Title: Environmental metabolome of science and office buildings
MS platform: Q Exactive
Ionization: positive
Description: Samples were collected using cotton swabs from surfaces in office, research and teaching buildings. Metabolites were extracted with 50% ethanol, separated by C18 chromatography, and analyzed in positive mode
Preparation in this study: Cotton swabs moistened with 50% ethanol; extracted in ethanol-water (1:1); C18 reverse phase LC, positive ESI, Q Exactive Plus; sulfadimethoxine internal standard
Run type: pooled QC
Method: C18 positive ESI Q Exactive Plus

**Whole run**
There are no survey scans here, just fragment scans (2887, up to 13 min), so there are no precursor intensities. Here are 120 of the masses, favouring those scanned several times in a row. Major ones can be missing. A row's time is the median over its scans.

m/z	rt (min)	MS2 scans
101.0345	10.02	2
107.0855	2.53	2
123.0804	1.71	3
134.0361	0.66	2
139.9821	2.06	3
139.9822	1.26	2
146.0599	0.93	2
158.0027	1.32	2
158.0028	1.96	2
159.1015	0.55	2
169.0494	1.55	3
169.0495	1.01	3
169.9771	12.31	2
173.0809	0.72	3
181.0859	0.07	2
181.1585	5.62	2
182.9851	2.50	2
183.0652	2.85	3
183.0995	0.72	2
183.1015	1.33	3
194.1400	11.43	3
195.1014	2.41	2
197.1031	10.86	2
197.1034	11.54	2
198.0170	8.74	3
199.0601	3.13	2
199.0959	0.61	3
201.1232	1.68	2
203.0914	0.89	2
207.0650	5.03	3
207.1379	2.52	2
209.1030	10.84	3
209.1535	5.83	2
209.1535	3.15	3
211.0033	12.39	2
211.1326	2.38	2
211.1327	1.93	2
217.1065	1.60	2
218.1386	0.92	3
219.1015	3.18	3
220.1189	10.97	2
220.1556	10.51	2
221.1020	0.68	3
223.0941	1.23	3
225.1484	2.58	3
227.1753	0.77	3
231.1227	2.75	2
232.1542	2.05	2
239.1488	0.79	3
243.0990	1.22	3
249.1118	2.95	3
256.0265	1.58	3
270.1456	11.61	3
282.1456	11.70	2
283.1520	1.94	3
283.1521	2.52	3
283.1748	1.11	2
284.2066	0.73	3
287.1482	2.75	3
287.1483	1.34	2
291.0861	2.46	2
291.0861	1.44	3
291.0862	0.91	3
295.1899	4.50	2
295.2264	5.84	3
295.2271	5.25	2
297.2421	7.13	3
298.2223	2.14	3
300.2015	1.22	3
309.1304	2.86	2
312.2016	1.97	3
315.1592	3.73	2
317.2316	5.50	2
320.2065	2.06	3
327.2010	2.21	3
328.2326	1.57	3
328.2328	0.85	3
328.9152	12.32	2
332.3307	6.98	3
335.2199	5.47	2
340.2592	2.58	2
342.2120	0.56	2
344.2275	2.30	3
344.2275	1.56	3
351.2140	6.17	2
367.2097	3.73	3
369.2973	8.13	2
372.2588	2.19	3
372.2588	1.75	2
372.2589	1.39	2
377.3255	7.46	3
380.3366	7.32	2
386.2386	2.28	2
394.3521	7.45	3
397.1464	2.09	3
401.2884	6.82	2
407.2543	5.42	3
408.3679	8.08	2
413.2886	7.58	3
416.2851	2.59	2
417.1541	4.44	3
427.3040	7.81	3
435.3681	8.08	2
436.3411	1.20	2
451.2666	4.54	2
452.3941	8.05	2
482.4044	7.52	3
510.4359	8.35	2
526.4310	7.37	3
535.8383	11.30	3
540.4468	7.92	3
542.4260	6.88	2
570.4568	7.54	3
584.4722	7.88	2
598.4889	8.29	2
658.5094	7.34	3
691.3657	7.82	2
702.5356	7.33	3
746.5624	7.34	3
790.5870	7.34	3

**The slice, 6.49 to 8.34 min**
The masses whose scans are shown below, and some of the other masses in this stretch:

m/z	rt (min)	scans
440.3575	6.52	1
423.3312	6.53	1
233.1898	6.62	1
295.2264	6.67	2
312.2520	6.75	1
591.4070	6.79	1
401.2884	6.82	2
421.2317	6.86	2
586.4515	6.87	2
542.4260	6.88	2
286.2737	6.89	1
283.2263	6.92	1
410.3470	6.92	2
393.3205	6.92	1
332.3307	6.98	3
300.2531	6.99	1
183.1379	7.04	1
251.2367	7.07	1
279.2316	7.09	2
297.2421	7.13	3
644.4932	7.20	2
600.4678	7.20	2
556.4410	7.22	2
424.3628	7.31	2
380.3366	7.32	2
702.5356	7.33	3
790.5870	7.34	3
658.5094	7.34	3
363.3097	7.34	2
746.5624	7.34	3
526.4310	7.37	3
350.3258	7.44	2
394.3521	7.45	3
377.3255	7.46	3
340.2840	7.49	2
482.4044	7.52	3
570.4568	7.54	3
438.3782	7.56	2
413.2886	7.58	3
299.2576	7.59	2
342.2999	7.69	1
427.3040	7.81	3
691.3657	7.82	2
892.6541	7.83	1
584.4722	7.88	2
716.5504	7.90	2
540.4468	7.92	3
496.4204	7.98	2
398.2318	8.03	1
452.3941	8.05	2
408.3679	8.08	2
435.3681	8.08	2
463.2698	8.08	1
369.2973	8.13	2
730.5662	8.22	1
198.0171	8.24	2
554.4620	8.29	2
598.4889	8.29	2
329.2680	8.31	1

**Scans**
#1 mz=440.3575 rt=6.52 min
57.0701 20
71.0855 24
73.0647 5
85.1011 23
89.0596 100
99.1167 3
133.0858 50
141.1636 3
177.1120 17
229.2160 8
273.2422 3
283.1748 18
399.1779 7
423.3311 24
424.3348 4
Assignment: [M+NH4]+ of C22H46O7; a weak lead is CCCCCCCCCCOCCOCCOCCOCCOCCOCCO or something close to it.
Peaks: 57.0701 = C4H9+; 71.0855 = C5H11+; 73.0647 = C4H9O+; 85.1011 = C6H13+; 89.0596 = C4H9O2+; 133.0858 = C6H13O3+; 177.1120 = C8H17O4+; 229.2160 = C14H29O2+; 283.1748 = C12H27O7+; 423.3311 = C22H47O7+ loss of NH3

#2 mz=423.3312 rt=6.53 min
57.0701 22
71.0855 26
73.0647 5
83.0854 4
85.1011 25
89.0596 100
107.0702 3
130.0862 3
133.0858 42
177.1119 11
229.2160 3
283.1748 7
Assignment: Appears at about the same time as scan 1, and the two masses fit one molecule, C22H46O7, as [M+NH4]+ there and [M+H]+ here. So this ion is probably C22H47O7+.
Peaks: 57.0701 = C4H9+; 71.0855 = C5H11+; 73.0647 = C4H9O+; 85.1011 = C6H13+; 89.0596 = C4H9O2+; 133.0858 = C6H13O3+; 177.1119 = C8H17O4+; 283.1748 = C12H27O7+

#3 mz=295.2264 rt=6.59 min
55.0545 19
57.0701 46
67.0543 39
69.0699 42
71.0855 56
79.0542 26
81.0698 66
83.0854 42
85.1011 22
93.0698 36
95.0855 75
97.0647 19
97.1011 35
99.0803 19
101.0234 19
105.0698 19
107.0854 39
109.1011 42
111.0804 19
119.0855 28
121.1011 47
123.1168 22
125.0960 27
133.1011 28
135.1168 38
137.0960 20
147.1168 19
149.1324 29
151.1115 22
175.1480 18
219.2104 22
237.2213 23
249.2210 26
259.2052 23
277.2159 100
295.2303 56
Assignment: C18H30O3, [M+H]+: FA 18:3;O or an isomer (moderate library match).
Peaks: 57.0701 = C4H9+; 67.0543 = C5H7+; 69.0699 = C5H9+; 71.0855 = C5H11+; 79.0542 = C6H7+; 81.0698 = C6H9+; 83.0854 = C6H11+; 93.0698 = C7H9+; 95.0855 = C7H11+; 97.0647 = C6H9O+; 97.1011 = C7H13+; 99.0803 = C6H11O+; 105.0698 = C8H9+; 107.0854 = C8H11+; 109.1011 = C8H13+; 111.0804 = C7H11O+; 119.0855 = C9H11+; 121.1011 = C9H13+; 123.1168 = C9H15+; 125.0960 = C8H13O+; 133.1011 = C10H13+; 135.1168 = C10H15+; 137.0960 = C9H13O+; 147.1168 = C11H15+; 149.1324 = C11H17+; 151.1115 = C10H15O+; 175.1480 = C13H19+; 249.2210 = C17H29O+ loss of CH2O2; 259.2052 = C18H27O+ loss of 2 H2O; 277.2159 = C18H29O2+ loss of H2O

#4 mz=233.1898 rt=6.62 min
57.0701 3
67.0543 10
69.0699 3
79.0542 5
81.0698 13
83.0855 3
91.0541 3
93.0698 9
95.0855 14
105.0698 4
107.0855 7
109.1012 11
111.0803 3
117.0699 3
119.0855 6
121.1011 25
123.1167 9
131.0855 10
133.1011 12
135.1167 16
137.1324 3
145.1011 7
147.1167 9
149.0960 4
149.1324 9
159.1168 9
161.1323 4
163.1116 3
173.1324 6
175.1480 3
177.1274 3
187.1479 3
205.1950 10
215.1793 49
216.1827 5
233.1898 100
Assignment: The ion is C16H25O+. May be an in-source fragment.
Peaks: 57.0701 = C4H9+; 67.0543 = C5H7+; 69.0699 = C5H9+; 79.0542 = C6H7+; 81.0698 = C6H9+; 83.0855 = C6H11+; 91.0541 = C7H7+; 93.0698 = C7H9+; 95.0855 = C7H11+; 105.0698 = C8H9+; 107.0855 = C8H11+; 109.1012 = C8H13+; 111.0803 = C7H11O+; 117.0699 = C9H9+; 119.0855 = C9H11+; 121.1011 = C9H13+; 123.1167 = C9H15+; 131.0855 = C10H11+; 133.1011 = C10H13+; 135.1167 = C10H15+ loss of C6H10O; 137.1324 = C10H17+ loss of C6H8O; 145.1011 = C11H13+ loss of C5H12O; 147.1167 = C11H15+ loss of C5H10O; 149.0960 = C10H13O+ loss of C6H12; 149.1324 = C11H17+ loss of C5H8O; 159.1168 = C12H15+ loss of C4H10O; 161.1323 = C12H17+ loss of C4H8O; 163.1116 = C11H15O+ loss of C5H10; 173.1324 = C13H17+ loss of C3H8O; 175.1480 = C13H19+ loss of C3H6O; 177.1274 = C12H17O+ loss of C4H8; 187.1479 = C14H19+ loss of C2H6O; 205.1950 = C15H25+ loss of CO; 215.1793 = C16H23+ loss of H2O; 233.1898 = C16H25O+ (precursor)

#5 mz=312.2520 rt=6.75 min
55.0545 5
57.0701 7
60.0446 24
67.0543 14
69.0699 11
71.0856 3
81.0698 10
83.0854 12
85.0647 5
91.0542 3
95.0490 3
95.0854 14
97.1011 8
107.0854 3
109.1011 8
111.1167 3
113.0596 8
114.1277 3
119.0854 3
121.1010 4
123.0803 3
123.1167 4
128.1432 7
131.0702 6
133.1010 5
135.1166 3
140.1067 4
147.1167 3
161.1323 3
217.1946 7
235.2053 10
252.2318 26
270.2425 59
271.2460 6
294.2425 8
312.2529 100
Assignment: Comes out with scan 3, and together they fit one molecule, C18H30O3, as [M+H]+ there and [M+NH4]+ here. So this ion is probably C18H34NO3+.
Peaks: 55.0545 = C4H7+; 57.0701 = C4H9+; 60.0446 = C2H6NO+; 67.0543 = C5H7+; 69.0699 = C5H9+; 71.0856 = C5H11+; 81.0698 = C6H9+; 83.0854 = C6H11+; 85.0647 = C5H9O+; 91.0542 = C7H7+; 95.0490 = C6H7O+; 95.0854 = C7H11+; 97.1011 = C7H13+; 107.0854 = C8H11+; 109.1011 = C8H13+; 111.1167 = C8H15+; 113.0596 = C6H9O2+; 114.1277 = C7H16N+; 119.0854 = C9H11+; 121.1010 = C9H13+; 123.0803 = C8H11O+; 123.1167 = C9H15+; 128.1432 = C8H18N+; 131.0702 = C6H11O3+; 133.1010 = C10H13+; 135.1166 = C10H15+; 140.1067 = C8H14NO+; 147.1167 = C11H15+; 161.1323 = C12H17+; 217.1946 = C16H25+; 235.2053 = C16H27O+ loss of C2H7NO2; 252.2318 = C16H30NO+ loss of C2H4O2; 270.2425 = C16H32NO2+ loss of C2H2O; 294.2425 = C18H32NO2+ loss of H2O; 312.2529 = C18H34NO3+ (precursor)

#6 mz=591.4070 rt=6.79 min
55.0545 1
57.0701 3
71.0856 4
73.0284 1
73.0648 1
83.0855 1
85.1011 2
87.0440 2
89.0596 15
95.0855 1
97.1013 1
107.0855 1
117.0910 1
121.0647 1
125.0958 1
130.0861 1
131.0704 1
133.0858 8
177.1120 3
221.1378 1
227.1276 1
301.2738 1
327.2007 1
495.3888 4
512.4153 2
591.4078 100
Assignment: Ion C29H60NaO10+, likely [M+Na]+ of C29H60O10; structure open. This ion alone may not settle the call.
Peaks: 57.0701 = C4H9+; 71.0856 = C5H11+; 73.0284 = C3H5O2+; 73.0648 = C4H9O+; 85.1011 = C6H13+; 87.0440 = C4H7O2+; 89.0596 = C4H9O2+; 95.0855 = C7H11+; 97.1013 = C7H13+; 117.0910 = C6H13O2+; 121.0647 = C8H9O+; 131.0704 = C6H11O3+; 133.0858 = C6H13O3+; 177.1120 = C8H17O4+; 221.1378 = C10H21O5+; 327.2007 = C14H31O8+; 495.3888 = C26H55O8+ loss of C3H5NaO2; 591.4078 = C29H60NaO10+ (precursor)

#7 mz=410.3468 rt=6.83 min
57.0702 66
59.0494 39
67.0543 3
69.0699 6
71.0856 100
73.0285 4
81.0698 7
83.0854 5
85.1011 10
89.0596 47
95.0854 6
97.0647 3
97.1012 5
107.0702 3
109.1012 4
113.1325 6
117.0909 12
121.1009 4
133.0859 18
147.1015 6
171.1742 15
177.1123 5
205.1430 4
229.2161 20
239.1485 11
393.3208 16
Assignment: Ion C21H48NO6+, likely [M+NH4]+ of C21H44O6; structure open.
Peaks: 57.0702 = C4H9+; 59.0494 = C3H7O+; 69.0699 = C5H9+; 71.0856 = C5H11+; 73.0285 = C3H5O2+; 81.0698 = C6H9+; 83.0854 = C6H11+; 85.1011 = C6H13+; 95.0854 = C7H11+; 97.1012 = C7H13+; 109.1012 = C8H13+; 113.1325 = C8H17+; 117.0909 = C6H13O2+; 147.1015 = C7H15O3+; 171.1742 = C11H23O+; 239.1485 = C10H23O6+; 393.3208 = C21H45O6+ loss of NH3
Possible structures for C21H44O6 [M+NH4]+ (probability): CCCCCCCCOCC(C)OCC(C)OCC(C)OCCOCCO (in silico) (11%); other (89%)

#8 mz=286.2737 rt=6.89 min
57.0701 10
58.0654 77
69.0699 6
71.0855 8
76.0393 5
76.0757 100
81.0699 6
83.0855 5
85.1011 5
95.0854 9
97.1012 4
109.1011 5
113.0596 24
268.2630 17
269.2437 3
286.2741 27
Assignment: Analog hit: Lauric isopropanolamide | CCCCCCCCCCCC(=O)NCC(C)O | [M+H]+ | delta +28.0313 | +C2H4. Likely C17H35NO2, observed as [M+H]+. Likely change: C2H4 more (chain two carbons longer, or two methyls). Treat the relationship as a lead only.
Peaks: 57.0701 = C4H9+; 58.0654 = C3H8N+; 69.0699 = C5H9+; 71.0855 = C5H11+; 76.0757 = C3H10NO+; 81.0699 = C6H9+; 83.0855 = C6H11+; 85.1011 = C6H13+; 95.0854 = C7H11+; 97.1012 = C7H13+; 109.1011 = C8H13+; 268.2630 = C17H34NO+ loss of H2O; 286.2741 = C17H36NO2+ (precursor)

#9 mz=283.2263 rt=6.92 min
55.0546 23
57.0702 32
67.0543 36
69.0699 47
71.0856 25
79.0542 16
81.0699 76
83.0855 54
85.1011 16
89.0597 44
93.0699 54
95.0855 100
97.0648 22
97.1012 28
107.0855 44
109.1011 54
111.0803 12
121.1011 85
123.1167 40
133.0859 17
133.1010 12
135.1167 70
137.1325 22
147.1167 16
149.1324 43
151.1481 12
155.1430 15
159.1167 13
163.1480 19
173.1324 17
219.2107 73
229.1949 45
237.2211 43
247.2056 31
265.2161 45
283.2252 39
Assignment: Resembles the [M+H-H2O]+ spectrum of 8-hydroxy-8-(3-octyloxiran-2-yl)octanoic acid (CCCCCCCCC1OC1C(O)CCCCCCC(=O)O, m/z 297.2424); the precursor differs by -CH2. Ion formula C17H31O3+. The scaffold is a hypothesis.
Peaks: 55.0546 = C4H7+; 57.0702 = C4H9+; 67.0543 = C5H7+; 69.0699 = C5H9+; 71.0856 = C5H11+; 79.0542 = C6H7+; 81.0699 = C6H9+; 83.0855 = C6H11+; 85.1011 = C6H13+; 93.0699 = C7H9+; 95.0855 = C7H11+; 97.0648 = C6H9O+; 97.1012 = C7H13+; 107.0855 = C8H11+; 109.1011 = C8H13+; 111.0803 = C7H11O+; 121.1011 = C9H13+; 123.1167 = C9H15+; 133.1010 = C10H13+; 135.1167 = C10H15+; 137.1325 = C10H17+; 147.1167 = C11H15+; 149.1324 = C11H17+; 151.1481 = C11H19+; 155.1430 = C10H19O+; 219.2107 = C16H27+ loss of CH2O2 + H2O; 229.1949 = C17H25+ loss of 3 H2O; 237.2211 = C16H29O+ loss of CH2O2; 247.2056 = C17H27O+ loss of 2 H2O; 265.2161 = C17H29O2+ loss of H2O; 283.2252 = C17H31O3+ (precursor)

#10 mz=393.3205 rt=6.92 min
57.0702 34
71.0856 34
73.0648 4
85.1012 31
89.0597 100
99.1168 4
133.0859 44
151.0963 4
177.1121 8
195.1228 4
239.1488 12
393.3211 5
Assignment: Elutes with scan 7, and together they fit one molecule, C21H44O6, as [M+NH4]+ there and [M+H]+ here. [M+H]+ of C21H44O6; probably 2-[2-[2-[2-(2-undecoxyethoxy)ethoxy]ethoxy]ethoxy]ethanol, CCCCCCCCCCCOCCOCCOCCOCCOCCO or a near isomer.
Peaks: 57.0702 = C4H9+; 71.0856 = C5H11+; 73.0648 = C4H9O+; 85.1012 = C6H13+; 99.1168 = C7H15+; 195.1228 = C8H19O5+; 239.1488 = C10H23O6+; 393.3211 = C21H45O6+ (precursor)

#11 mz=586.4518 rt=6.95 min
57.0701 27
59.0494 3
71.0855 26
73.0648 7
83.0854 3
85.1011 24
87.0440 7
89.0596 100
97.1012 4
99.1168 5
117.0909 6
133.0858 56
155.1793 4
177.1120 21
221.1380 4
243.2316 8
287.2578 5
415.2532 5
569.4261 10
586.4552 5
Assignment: Appears at about the same time as scan 6, and the two masses fit one molecule, C29H60O10, as [M+Na]+ there and [M+NH4]+ here. [M+NH4]+ of C29H60O10; a weak lead is CCCCCCCCCCCOCCOCCOCCOCCOCCOCCOCCOCCOCCO or something close to it.
Peaks: 57.0701 = C4H9+; 71.0855 = C5H11+; 73.0648 = C4H9O+; 85.1011 = C6H13+; 87.0440 = C4H7O2+; 89.0596 = C4H9O2+; 97.1012 = C7H13+; 99.1168 = C7H15+; 117.0909 = C6H13O2+; 133.0858 = C6H13O3+; 177.1120 = C8H17O4+; 221.1380 = C10H21O5+; 243.2316 = C15H31O2+; 287.2578 = C17H35O3+; 415.2532 = C18H39O10+; 569.4261 = C29H61O10+ loss of NH3; 586.4552 = C29H64NO10+ (precursor)

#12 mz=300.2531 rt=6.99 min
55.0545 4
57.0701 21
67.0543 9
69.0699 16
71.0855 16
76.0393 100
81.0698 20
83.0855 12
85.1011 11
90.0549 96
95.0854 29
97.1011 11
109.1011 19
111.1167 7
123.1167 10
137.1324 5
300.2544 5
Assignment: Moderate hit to Gly-C15:0, CCCCCCCCCCCCCCC(=O)NCC(=O)O; C17H33NO3 as [M+H]+. The formula is firmer than the structure. The spectrum does not separate it from Ala-C14:0.
Peaks: 55.0545 = C4H7+; 57.0701 = C4H9+; 67.0543 = C5H7+; 69.0699 = C5H9+; 71.0855 = C5H11+; 76.0393 = C2H6NO2+; 81.0698 = C6H9+; 83.0855 = C6H11+; 85.1011 = C6H13+; 95.0854 = C7H11+; 97.1011 = C7H13+; 109.1011 = C8H13+; 123.1167 = C9H15+; 300.2544 = C17H34NO3+ (precursor)

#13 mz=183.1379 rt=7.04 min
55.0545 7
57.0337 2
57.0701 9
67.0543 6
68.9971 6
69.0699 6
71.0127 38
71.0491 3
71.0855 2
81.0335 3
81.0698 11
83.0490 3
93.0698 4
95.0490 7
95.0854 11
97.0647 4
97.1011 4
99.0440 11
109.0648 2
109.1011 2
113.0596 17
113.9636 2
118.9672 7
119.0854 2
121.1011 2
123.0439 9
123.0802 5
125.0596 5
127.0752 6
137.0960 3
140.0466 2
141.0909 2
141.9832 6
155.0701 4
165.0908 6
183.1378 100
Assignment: The ion is C11H19O2+.
Peaks: 55.0545 = C4H7+; 57.0337 = C3H5O+; 57.0701 = C4H9+; 67.0543 = C5H7+; 68.9971 = C3HO2+; 69.0699 = C5H9+; 71.0127 = C3H3O2+; 71.0491 = C4H7O+; 71.0855 = C5H11+; 81.0335 = C5H5O+; 81.0698 = C6H9+; 83.0490 = C5H7O+; 93.0698 = C7H9+ loss of C4H10O2; 95.0490 = C6H7O+ loss of C5H12O; 95.0854 = C7H11+ loss of C4H8O2; 97.0647 = C6H9O+ loss of C5H10O; 97.1011 = C7H13+ loss of C4H6O2; 99.0440 = C5H7O2+ loss of C6H12; 109.0648 = C7H9O+ loss of C4H10O; 109.1011 = C8H13+ loss of C3H6O2; 113.0596 = C6H9O2+ loss of C5H10; 119.0854 = C9H11+; 121.1011 = C9H13+ loss of C2H6O2; 123.0802 = C8H11O+ loss of C3H8O; 125.0596 = C7H9O2+ loss of C4H10; 127.0752 = C7H11O2+ loss of C4H8; 137.0960 = C9H13O+ loss of C2H6O; 141.0909 = C8H13O2+ loss of C3H6; 183.1378 = C11H19O2+ (precursor)

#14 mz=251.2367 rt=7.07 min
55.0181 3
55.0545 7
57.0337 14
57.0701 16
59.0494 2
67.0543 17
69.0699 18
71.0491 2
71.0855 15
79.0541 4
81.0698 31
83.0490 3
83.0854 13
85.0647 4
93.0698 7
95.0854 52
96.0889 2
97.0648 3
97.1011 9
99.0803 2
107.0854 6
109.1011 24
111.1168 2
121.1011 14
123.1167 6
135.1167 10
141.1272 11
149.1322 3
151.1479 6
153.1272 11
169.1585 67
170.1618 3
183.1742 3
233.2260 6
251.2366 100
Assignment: The ion is C17H31O+.
Peaks: 55.0181 = C3H3O+; 55.0545 = C4H7+; 57.0337 = C3H5O+; 57.0701 = C4H9+; 67.0543 = C5H7+; 69.0699 = C5H9+; 71.0855 = C5H11+; 79.0541 = C6H7+; 81.0698 = C6H9+; 83.0490 = C5H7O+; 83.0854 = C6H11+; 85.0647 = C5H9O+; 93.0698 = C7H9+; 95.0854 = C7H11+; 97.0648 = C6H9O+; 97.1011 = C7H13+; 107.0854 = C8H11+; 109.1011 = C8H13+; 121.1011 = C9H13+; 123.1167 = C9H15+; 135.1167 = C10H15+; 141.1272 = C9H17O+; 149.1322 = C11H17+; 151.1479 = C11H19+; 153.1272 = C10H17O+ loss of C7H14; 169.1585 = C11H21O+ loss of C6H10; 183.1742 = C12H23O+ loss of C5H8; 233.2260 = C17H29+ loss of H2O; 251.2366 = C17H31O+ (precursor)

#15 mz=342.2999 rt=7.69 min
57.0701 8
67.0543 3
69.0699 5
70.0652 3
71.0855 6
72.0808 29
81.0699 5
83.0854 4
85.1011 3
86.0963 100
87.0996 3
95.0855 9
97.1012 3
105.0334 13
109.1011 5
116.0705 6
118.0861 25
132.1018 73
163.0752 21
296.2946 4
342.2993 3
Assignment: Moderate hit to Leu-C14:0, CC(C)CC(NC(=O)CCCCCCCCCCCCC)C(=O)O; C20H39NO3 as [M+H]+. The formula is firmer than the structure. Chain isomers are possible.
Peaks: 57.0701 = C4H9+; 67.0543 = C5H7+; 69.0699 = C5H9+; 71.0855 = C5H11+; 72.0808 = C4H10N+; 81.0699 = C6H9+; 83.0854 = C6H11+; 85.1011 = C6H13+; 86.0963 = C5H12N+; 95.0855 = C7H11+; 97.1012 = C7H13+; 105.0334 = C7H5O+; 109.1011 = C8H13+; 118.0861 = C5H12NO2+; 132.1018 = C6H14NO2+; 296.2946 = C19H38NO+ loss of CH2O2; 342.2993 = C20H40NO3+ (precursor)

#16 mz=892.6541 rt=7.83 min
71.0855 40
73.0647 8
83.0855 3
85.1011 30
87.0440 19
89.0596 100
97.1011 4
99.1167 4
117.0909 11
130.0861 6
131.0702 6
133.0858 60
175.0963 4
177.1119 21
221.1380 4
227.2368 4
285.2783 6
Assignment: Ion C44H94NO16+, likely [M+NH4]+ of C44H90O16; structure open.
Peaks: 71.0855 = C5H11+; 73.0647 = C4H9O+; 85.1011 = C6H13+; 87.0440 = C4H7O2+; 89.0596 = C4H9O2+; 97.1011 = C7H13+; 99.1167 = C7H15+; 117.0909 = C6H13O2+; 131.0702 = C6H11O3+; 133.0858 = C6H13O3+; 175.0963 = C8H15O4+; 177.1119 = C8H17O4+; 285.2783 = C18H37O2+

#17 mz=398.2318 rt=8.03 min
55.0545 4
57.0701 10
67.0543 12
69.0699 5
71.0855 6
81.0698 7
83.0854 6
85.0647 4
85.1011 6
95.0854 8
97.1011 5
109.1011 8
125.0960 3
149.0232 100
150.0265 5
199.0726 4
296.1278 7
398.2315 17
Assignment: The ion is C24H32NO4+.
Peaks: 57.0701 = C4H9+; 67.0543 = C5H7+; 69.0699 = C5H9+; 71.0855 = C5H11+; 81.0698 = C6H9+; 83.0854 = C6H11+; 85.0647 = C5H9O+; 85.1011 = C6H13+; 95.0854 = C7H11+; 97.1011 = C7H13+; 109.1011 = C8H13+; 149.0232 = C8H5O3+; 296.1278 = C18H18NO3+; 398.2315 = C24H32NO4+ (precursor)

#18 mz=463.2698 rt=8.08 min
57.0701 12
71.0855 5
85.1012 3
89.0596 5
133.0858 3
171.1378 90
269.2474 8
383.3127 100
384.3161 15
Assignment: Ion C21H44NaO7S+, likely [M+Na]+ of C21H44O7S; structure open.
Peaks: 57.0701 = C4H9+; 71.0855 = C5H11+; 89.0596 = C4H9O2+; 171.1378 = C10H19O2+; 269.2474 = C17H33O2+; 383.3127 = C21H44NaO4+ loss of SO3
Possible structures for C21H44O7S [M+Na]+ (probability): 2-[2-(2-pentadecoxyethoxy)ethoxy]ethyl hydrogen sulfate, CCCCCCCCCCCCCCCOCCOCCOCCOS(=O)(=O)O (10%); other (90%)

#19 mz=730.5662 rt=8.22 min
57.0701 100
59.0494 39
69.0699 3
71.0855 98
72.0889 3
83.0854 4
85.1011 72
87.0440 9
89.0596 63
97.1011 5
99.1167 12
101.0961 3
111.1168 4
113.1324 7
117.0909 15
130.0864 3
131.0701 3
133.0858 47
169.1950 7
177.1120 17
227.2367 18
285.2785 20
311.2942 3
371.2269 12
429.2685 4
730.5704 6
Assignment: Ion C37H80NO12+, likely [M+NH4]+ of C37H76O12; structure open. Class: Organooxygen compounds.
Peaks: 57.0701 = C4H9+; 59.0494 = C3H7O+; 71.0855 = C5H11+; 85.1011 = C6H13+; 87.0440 = C4H7O2+; 89.0596 = C4H9O2+; 97.1011 = C7H13+; 99.1167 = C7H15+; 113.1324 = C8H17+; 117.0909 = C6H13O2+; 133.0858 = C6H13O3+; 169.1950 = C12H25+; 177.1120 = C8H17O4+; 227.2367 = C15H31O+; 285.2785 = C18H37O2+; 371.2269 = C16H35O9+; 730.5704 = C37H80NO12+ (precursor)
Possible structures for C37H76O12 [M+NH4]+ (probability): CCCCCCCCCCCCOCC(C)OCC(C)OCC(C)OCCOCCOCCOCCOCCOCCOCCOCCO (in silico) (12%); CCCCCCCCCCCCCCCOCCOCCOCCOCCOCCOCCOCCOCCOCCOCCOCCO (6%); other (82%)

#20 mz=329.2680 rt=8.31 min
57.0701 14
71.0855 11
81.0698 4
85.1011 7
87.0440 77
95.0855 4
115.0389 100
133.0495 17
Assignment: Ion C19H37O4+, likely [M+H]+ of C19H36O4; structure open.
Peaks: 57.0701 = C4H9+; 71.0855 = C5H11+; 85.1011 = C6H13+; 87.0440 = C4H7O2+; 95.0855 = C7H11+; 115.0389 = C5H7O3+; 133.0495 = C5H9O4+

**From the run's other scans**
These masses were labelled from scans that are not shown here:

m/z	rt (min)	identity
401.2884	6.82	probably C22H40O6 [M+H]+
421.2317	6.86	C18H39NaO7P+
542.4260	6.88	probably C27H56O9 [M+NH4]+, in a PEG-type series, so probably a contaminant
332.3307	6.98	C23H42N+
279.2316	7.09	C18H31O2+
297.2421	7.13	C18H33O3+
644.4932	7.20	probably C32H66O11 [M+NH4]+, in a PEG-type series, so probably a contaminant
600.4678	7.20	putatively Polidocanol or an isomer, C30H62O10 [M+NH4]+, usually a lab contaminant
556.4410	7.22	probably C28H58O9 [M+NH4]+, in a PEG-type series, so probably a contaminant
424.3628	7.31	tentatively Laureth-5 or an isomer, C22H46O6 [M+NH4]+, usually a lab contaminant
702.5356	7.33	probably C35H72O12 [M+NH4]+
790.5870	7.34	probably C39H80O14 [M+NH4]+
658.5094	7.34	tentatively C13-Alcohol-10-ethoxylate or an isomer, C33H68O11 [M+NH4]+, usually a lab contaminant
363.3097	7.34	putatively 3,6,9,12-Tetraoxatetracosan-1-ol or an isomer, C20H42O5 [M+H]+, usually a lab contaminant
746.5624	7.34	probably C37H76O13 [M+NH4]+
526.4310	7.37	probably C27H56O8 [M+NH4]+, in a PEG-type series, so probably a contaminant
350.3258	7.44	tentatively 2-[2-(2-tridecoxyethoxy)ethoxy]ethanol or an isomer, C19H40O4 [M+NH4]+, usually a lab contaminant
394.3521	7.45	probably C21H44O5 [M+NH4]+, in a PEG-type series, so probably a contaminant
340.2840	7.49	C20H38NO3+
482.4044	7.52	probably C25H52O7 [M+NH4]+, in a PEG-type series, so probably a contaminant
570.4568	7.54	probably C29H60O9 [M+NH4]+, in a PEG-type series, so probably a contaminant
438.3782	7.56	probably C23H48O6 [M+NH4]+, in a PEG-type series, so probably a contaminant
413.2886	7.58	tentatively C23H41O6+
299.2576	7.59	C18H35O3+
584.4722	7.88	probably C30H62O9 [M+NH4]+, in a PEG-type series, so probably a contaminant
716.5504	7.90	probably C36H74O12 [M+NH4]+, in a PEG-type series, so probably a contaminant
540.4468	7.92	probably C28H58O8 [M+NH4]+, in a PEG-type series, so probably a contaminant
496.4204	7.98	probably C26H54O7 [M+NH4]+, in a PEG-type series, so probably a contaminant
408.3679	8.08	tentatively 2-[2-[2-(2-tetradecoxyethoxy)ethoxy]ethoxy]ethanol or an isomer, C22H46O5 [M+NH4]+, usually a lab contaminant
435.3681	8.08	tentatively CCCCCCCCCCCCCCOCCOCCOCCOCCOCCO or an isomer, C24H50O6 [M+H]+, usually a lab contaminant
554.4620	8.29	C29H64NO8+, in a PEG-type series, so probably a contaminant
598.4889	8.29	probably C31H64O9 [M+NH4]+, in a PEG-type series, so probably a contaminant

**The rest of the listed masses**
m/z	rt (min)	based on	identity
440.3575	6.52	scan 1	tentatively CCCCCCCCCCOCCOCCOCCOCCOCCOCCO or an isomer, C22H46O7 [M+NH4]+, usually a lab contaminant
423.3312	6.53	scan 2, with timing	probably [M+H]+ of the molecule that gives 440.3575 (tentatively CCCCCCCCCCOCCOCCOCCOCCOCCOCCO or an isomer), usually a lab contaminant
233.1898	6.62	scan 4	C16H25O+
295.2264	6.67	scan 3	tentatively FA 18:3;O or an isomer, C18H30O3 [M+H]+
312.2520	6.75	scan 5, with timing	probably [M+NH4]+ of the molecule that gives 295.2264 (tentatively FA 18:3;O or an isomer)
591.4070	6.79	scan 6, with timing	probably [M+Na]+ of the molecule that gives 586.4515 (tentatively CCCCCCCCCCCOCCOCCOCCOCCOCCOCCOCCOCCOCCO or an isomer), usually a lab contaminant
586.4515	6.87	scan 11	tentatively CCCCCCCCCCCOCCOCCOCCOCCOCCOCCOCCOCCOCCO or an isomer, C29H60O10 [M+NH4]+, usually a lab contaminant
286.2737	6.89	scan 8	probably C17H35NO2 [M+H]+
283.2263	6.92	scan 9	C17H31O3+
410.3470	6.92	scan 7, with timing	probably [M+NH4]+ of the molecule that gives 393.3205 (C21H44O6), usually a lab contaminant
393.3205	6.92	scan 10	likely 2-[2-[2-[2-(2-undecoxyethoxy)ethoxy]ethoxy]ethoxy]ethanol or an isomer, C21H44O6 [M+H]+, usually a lab contaminant
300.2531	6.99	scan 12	tentatively Gly-C15:0 or an isomer, C17H33NO3 [M+H]+
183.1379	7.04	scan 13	C11H19O2+
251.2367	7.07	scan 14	C17H31O+
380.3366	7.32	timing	probably [M+NH4]+ of the molecule that gives 363.3097 (putatively 3,6,9,12-Tetraoxatetracosan-1-ol or an isomer), usually a lab contaminant
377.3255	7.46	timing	probably [M+H]+ of the molecule that gives 394.3521 (C21H44O5), in a PEG-type series, so probably a contaminant
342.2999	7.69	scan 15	tentatively Leu-C14:0 or an isomer, C20H39NO3 [M+H]+
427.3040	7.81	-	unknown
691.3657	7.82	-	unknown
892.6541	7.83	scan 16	probably C44H90O16 [M+NH4]+, in a PEG-type series, so probably a contaminant
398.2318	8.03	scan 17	C24H32NO4+
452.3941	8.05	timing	probably [M+NH4]+ of the molecule that gives 435.3681 (tentatively CCCCCCCCCCCCCCOCCOCCOCCOCCOCCO or an isomer), usually a lab contaminant
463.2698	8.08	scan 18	probably C21H44O7S [M+Na]+
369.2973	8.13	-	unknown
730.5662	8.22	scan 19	probably C37H76O12 [M+NH4]+
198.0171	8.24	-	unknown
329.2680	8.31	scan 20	probably C19H36O4 [M+H]+

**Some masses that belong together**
- At 6.52 min, 2 masses probably come from one molecule, tentatively CCCCCCCCCCOCCOCCOCCOCCOCCOCCO or an isomer (C22H46O7), usually a lab contaminant: 440.3575 [M+NH4]+ and 423.3312 [M+H]+.
- At 6.67 min, 2 masses probably come from one molecule, tentatively FA 18:3;O or an isomer (C18H30O3): 295.2264 [M+H]+ and 312.2520 [M+NH4]+.
- At 6.87 min, 2 masses probably come from one molecule, tentatively CCCCCCCCCCCOCCOCCOCCOCCOCCOCCOCCOCCOCCO or an isomer (C29H60O10), usually a lab contaminant: 586.4515 [M+NH4]+ and 591.4070 [M+Na]+.
- At 6.92 min, 2 masses probably come from one molecule, likely 2-[2-[2-[2-(2-undecoxyethoxy)ethoxy]ethoxy]ethoxy]ethanol or an isomer (C21H44O6), usually a lab contaminant: 393.3205 [M+H]+ and 410.3470 [M+NH4]+.
- At 7.34 min, 2 masses probably come from one molecule, putatively 3,6,9,12-Tetraoxatetracosan-1-ol or an isomer (C20H42O5), usually a lab contaminant: 363.3097 [M+H]+ and 380.3366 [M+NH4]+.
- At 7.45 min, 2 masses probably come from one molecule, C21H44O5, in a PEG-type series, so probably a contaminant: 394.3521 [M+NH4]+ and 377.3255 [M+H]+.
- At 8.08 min, 2 masses probably come from one molecule, tentatively CCCCCCCCCCCCCCOCCOCCOCCOCCOCCO or an isomer (C24H50O6), usually a lab contaminant: 435.3681 [M+H]+ and 452.3941 [M+NH4]+.